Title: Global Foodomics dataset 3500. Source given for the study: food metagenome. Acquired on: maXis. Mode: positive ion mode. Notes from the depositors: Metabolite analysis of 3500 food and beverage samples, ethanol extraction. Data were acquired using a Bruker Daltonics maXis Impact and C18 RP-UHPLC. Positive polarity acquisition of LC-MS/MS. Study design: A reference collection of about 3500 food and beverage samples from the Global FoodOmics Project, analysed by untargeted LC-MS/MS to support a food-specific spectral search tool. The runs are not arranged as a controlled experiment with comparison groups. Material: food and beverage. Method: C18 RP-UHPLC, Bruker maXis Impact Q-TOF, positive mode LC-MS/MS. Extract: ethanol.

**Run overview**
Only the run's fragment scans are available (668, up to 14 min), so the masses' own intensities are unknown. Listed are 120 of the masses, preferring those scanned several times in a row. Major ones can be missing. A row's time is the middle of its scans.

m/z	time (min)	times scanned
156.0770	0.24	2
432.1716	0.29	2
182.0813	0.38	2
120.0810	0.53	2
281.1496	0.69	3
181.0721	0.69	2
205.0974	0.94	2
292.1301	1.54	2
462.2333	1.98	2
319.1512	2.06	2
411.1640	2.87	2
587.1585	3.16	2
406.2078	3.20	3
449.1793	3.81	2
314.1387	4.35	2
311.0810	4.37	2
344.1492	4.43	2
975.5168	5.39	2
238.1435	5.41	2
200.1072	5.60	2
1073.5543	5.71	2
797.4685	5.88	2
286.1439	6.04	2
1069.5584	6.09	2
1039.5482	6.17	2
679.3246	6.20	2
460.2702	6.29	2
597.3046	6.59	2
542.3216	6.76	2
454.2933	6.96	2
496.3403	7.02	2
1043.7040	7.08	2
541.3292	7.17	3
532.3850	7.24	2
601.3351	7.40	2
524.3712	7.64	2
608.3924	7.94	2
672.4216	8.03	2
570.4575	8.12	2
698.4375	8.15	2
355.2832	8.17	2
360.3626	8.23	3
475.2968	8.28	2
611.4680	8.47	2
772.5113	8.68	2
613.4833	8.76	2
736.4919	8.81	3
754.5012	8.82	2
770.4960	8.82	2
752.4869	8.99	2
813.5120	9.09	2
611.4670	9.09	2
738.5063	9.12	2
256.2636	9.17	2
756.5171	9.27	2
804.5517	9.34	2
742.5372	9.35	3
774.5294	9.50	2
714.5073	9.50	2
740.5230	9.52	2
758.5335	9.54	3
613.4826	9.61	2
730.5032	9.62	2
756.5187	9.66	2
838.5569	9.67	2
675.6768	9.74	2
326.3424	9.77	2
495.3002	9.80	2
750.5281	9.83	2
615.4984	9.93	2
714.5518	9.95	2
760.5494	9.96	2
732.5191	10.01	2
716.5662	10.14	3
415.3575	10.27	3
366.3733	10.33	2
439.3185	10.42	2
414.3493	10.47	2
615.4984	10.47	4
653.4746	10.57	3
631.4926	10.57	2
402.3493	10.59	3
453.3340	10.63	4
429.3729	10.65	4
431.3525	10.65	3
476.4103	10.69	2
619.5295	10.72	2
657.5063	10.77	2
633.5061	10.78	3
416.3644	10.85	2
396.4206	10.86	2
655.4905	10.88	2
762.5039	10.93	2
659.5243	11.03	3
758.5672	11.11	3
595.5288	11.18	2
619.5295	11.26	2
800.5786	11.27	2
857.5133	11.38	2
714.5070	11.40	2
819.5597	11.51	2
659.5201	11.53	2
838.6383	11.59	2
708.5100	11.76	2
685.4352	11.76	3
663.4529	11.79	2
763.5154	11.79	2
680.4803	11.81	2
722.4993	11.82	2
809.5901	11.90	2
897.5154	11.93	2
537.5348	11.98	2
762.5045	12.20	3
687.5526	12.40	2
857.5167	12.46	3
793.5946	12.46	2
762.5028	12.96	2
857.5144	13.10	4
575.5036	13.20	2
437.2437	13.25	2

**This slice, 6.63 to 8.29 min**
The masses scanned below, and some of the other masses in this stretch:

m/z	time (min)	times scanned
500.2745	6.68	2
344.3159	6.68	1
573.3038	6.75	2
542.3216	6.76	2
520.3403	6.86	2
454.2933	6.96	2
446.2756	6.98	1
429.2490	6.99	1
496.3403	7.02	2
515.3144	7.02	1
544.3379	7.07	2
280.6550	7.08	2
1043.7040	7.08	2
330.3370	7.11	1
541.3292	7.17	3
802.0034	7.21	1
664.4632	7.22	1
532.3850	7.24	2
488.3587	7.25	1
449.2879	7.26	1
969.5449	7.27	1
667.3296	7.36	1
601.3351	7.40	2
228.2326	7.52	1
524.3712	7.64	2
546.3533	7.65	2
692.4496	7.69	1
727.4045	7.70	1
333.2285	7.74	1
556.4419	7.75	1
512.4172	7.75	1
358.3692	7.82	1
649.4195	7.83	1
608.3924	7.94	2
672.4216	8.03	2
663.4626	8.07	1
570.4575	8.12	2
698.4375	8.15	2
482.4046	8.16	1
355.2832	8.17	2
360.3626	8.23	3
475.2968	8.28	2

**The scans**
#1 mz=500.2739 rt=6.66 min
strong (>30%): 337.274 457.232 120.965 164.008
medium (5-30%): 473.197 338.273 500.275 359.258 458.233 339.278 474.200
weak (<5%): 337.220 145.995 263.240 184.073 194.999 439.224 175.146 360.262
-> Lipid LPE 18:2 (C23H44NO7P, [M+Na]+); chains and positions are not fixed.
Fragment ions: 164.008: C2H8NNaO4P+ | 337.274: C21H37O3+ loss of C2H7NNaO4P | 359.258: C21H36NaO3+ loss of C2H8NO4P | 457.232: C21H39NaO7P+ loss of C2H5N | 500.275: C23H44NNaO7P+ precursor

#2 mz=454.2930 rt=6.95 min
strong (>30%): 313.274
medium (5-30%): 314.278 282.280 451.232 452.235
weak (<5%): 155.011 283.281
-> lysophosphatidylethanolamine; LPE 16:0; C21H44NO7P; [M+H]+.
Fragment ions: 282.280: C18H36NO+ loss of C3H9O6P | 313.274: C19H37O3+ loss of C2H8NO4P

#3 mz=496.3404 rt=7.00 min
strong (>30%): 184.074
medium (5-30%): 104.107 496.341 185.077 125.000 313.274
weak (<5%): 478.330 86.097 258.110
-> [M+H]+ of LPC 16:0, C24H50NO7P (rule-based lipid annotation).
Fragment ions: 104.107: C5H14NO+ | 125.000: C2H6O4P+ | 184.074: C5H15NO4P+ | 313.274: C19H37O3+ loss of C5H14NO4P | 478.330: C24H49NO6P+ loss of H2O | 496.341: C24H51NO7P+ precursor

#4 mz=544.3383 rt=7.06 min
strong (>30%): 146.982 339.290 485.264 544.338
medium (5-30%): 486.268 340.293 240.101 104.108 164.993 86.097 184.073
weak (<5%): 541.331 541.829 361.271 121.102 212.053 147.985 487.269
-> Ion C26H52NNaO7P+, likely [M+Na]+ of C26H52NO7P; structure open.
Fragment ions: 86.097: C5H12N+ | 104.108: C5H14NO+ | 146.982: C2H5NaO4P+ | 164.993: C2H7NaO5P+ | 339.290: C21H39O3+ | 485.264: C23H43NaO7P+ loss of C3H9N

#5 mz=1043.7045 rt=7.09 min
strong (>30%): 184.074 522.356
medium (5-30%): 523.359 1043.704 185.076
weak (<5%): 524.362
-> Appears at about the same time as scan 4, and the two masses fit one molecule, C26H52NO7P, as [M+Na]+ there and [2M+H]+ here. The ion is then C52H105N2O14P2+.
Fragment ions: 184.074: C5H15NO4P+ | 1043.704: C52H105N2O14P2+ precursor

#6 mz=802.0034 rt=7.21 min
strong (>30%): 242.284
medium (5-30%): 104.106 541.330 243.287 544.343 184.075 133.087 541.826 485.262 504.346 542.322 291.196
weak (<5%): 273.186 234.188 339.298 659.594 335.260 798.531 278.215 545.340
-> Fragments with one fitting formula: 133.087 C6H13O3+, 104.106 C5H14NO+.

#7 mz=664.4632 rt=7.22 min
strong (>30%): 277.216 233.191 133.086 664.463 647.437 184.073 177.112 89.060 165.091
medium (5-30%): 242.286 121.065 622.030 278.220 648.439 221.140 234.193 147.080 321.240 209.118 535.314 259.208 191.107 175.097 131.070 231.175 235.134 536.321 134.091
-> Mass differences fit NH3 to 647.437. Fragments with one fitting formula: 133.086 C6H13O3+, 121.065 C8H9O+, 89.060 C4H9O2+.

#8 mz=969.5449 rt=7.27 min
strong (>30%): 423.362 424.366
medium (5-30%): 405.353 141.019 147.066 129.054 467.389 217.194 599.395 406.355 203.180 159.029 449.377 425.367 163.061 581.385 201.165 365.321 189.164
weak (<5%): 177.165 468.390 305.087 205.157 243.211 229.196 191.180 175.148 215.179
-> Ion C50H81O18+, likely [M+H]+ of C50H80O18; structure open.
Fragment ions: 129.054: C6H9O3+ | 141.019: C6H5O4+ | 147.066: C6H11O4+ | 159.029: C6H7O5+ | 163.061: C6H11O5+ | 177.165: C13H21+ | 189.164: C14H21+ | 203.180: C15H23+ | 217.194: C16H25+ | 243.211: C18H27+ | 305.087: C12H17O9+ | 365.321: C27H41+ | 405.353: C30H45+ | 423.362: C30H47O+ | 449.377: C32H49O+ | 467.389: C32H51O2+ | 581.385: C36H53O6+ | 599.395: C36H55O7+

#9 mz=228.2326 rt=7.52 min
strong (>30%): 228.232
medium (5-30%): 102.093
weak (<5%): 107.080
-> Ion formula C14H30NO+; adduct and structure open. This scan alone may not settle the call.

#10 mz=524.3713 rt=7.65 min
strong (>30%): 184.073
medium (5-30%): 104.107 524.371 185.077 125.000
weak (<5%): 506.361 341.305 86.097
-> LPC 18:0, C26H54NO7P, [M+H]+; lysophosphatidylcholine by its class-specific fragments.
Fragment ions: 104.107: C5H14NO+ | 125.000: C2H6O4P+ | 184.073: C5H15NO4P+ | 341.305: C21H41O3+ loss of C5H14NO4P | 506.361: C26H53NO6P+ loss of H2O | 524.371: C26H55NO7P+ precursor

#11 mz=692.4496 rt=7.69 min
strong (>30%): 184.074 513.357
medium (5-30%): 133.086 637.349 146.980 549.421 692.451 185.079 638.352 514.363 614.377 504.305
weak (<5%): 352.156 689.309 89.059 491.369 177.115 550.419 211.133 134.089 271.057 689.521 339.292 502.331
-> Ion C35H67NO10P+, likely [M+H]+ of C35H66NO10P; structure open.
Fragment ions: 146.980: C3HNO6+• | 184.074: C5H15NO4P+ | 352.156: C21H22NO4+ | 692.451: C35H67NO10P+ precursor

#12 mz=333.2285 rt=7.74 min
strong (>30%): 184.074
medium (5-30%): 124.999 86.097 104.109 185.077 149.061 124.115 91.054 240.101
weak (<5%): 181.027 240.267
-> Fragments with one fitting formula: 91.054 C7H7+, 86.097 C5H12N+.

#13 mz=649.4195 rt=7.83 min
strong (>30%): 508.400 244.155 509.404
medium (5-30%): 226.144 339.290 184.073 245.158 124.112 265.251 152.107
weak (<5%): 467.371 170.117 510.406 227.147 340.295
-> Mass differences fit C2H8NO4P to 508.400. Fragments with one fitting formula: 152.107 C9H14NO+, 124.112 C8H14N+.

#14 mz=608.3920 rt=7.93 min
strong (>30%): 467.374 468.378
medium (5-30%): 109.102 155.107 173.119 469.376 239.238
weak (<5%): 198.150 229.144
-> Ion formula C30H59NO9P+; adduct and structure open. Class: Glycerophospholipids.
Fragment ions: 109.102: C8H13+ | 155.107: C9H15O2+ | 198.150: C11H20NO2+ | 239.238: C16H31O+ | 467.374: C28H51O5+ loss of C2H8NO4P

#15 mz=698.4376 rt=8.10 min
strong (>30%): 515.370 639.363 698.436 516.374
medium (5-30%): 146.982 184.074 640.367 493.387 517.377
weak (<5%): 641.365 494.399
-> Ion formula probably C35H66NNaO9P+.
Fragment ions: 146.982: C2H5NaO4P+ | 639.363: C32H57NaO9P+ loss of C3H9N | 698.436: C35H66NNaO9P+ precursor

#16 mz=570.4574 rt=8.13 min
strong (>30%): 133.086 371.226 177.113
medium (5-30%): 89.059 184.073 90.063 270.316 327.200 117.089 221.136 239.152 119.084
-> Ion C29H64NO9+, likely [M+NH4]+ of C29H60O9; structure open.
Possible structures for C29H60O9 [M+NH4]+ (probability): CCCCCCCCCCCC(C)OCCOCCOCCOCCOCCOCCOCCOCCO: 26% | CCCCCCCCCCCCCOCCOCCOCCOCCOCCOCCOCCOCCO: 14% | CCCCCCCCCCC(CC)OCCOCCOCCOCCOCCOCCOCCOCCO (in silico): 4% | CCCCCCC(CCCCCC)OCCOCCOCCOCCOCCOCCOCCOCCO (in silico): 3% | not listed: 53%
Fragment ions: 89.059: C4H9O2+ | 133.086: C6H13O3+ | 177.113: C8H17O4+ | 270.316: C18H40N+

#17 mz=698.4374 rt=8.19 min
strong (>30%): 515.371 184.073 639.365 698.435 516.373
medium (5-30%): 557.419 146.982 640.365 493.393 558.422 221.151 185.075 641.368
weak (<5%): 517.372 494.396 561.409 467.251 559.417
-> Ion formula C35H66NNaO9P+; adduct and structure open. Class: Glycerophospholipids.
Fragment ions: 146.982: C2H5NaO4P+ | 221.151: C12H22NaO2+ | 639.365: C32H57NaO9P+ loss of C3H9N | 698.435: C35H66NNaO9P+ precursor

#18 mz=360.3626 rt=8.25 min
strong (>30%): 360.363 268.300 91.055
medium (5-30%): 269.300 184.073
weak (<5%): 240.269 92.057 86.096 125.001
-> Cetalkonium, CCCCCCCCCCCCCCCC[N+](C)(C)Cc1ccccc1 or a close isomer (C25H46N, [M]+).
Fragment ions: 91.055: C7H7+ | 240.269: C16H34N+ loss of C9H12 | 268.300: C18H38N+ loss of C7H8 | 360.363: C25H46N+ precursor

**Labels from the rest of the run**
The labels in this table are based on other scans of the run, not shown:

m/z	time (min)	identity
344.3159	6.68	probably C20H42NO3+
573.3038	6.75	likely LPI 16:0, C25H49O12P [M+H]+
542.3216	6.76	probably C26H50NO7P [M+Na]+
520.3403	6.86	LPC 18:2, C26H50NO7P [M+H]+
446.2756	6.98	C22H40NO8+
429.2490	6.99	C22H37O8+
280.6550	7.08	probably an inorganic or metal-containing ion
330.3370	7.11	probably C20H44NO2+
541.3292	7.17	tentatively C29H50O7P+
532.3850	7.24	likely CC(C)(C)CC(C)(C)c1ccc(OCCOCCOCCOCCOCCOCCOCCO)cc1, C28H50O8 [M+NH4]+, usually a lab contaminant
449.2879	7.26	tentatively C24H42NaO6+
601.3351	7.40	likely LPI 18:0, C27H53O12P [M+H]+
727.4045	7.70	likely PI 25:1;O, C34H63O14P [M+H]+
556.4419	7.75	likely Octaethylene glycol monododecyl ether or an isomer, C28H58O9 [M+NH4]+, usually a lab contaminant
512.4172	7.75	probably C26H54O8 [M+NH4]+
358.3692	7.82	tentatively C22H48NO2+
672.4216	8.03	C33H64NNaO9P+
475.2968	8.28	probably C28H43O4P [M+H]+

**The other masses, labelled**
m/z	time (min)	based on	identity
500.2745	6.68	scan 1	LPE 18:2, C23H44NO7P [M+Na]+
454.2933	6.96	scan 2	LPE 16:0, C21H44NO7P [M+H]+
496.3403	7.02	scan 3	LPC 16:0, C24H50NO7P [M+H]+
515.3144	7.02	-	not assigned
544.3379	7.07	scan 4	probably C26H52NO7P [M+Na]+
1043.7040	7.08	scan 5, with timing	probably [2M+H]+ of the molecule that gives 544.3379 (C26H52NO7P)
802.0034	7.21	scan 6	not assigned
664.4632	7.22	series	likely a PEG-type polymer or detergent, in a series with steps of C2H4O
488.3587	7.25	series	likely a PEG-type polymer or detergent, in a series with steps of C2H4O
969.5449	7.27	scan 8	probably C50H80O18 [M+H]+
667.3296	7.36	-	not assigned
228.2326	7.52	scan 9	probably C14H30NO+
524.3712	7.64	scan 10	LPC 18:0, C26H54NO7P [M+H]+
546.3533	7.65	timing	probably [M+Na]+ of the molecule that gives 524.3712 (LPC 18:0)
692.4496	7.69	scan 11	probably C35H66NO10P [M+H]+
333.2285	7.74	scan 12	not assigned
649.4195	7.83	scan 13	not assigned
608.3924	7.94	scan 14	C30H59NO9P+
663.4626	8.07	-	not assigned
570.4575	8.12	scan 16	probably C29H60O9 [M+NH4]+
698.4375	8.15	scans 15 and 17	tentatively C35H66NNaO9P+
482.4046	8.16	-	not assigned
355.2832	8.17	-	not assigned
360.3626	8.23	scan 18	Cetalkonium or an isomer, C25H46N [M]+, usually a lab contaminant

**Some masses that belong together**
- At 7.07 min, 2 masses probably come from one molecule, C26H52NO7P: 544.3379 [M+Na]+ and 1043.7040 [2M+H]+.
- At 7.64 min, 2 masses probably come from one molecule, LPC 18:0 (C26H54NO7P): 524.3712 [M+H]+ and 546.3533 [M+Na]+.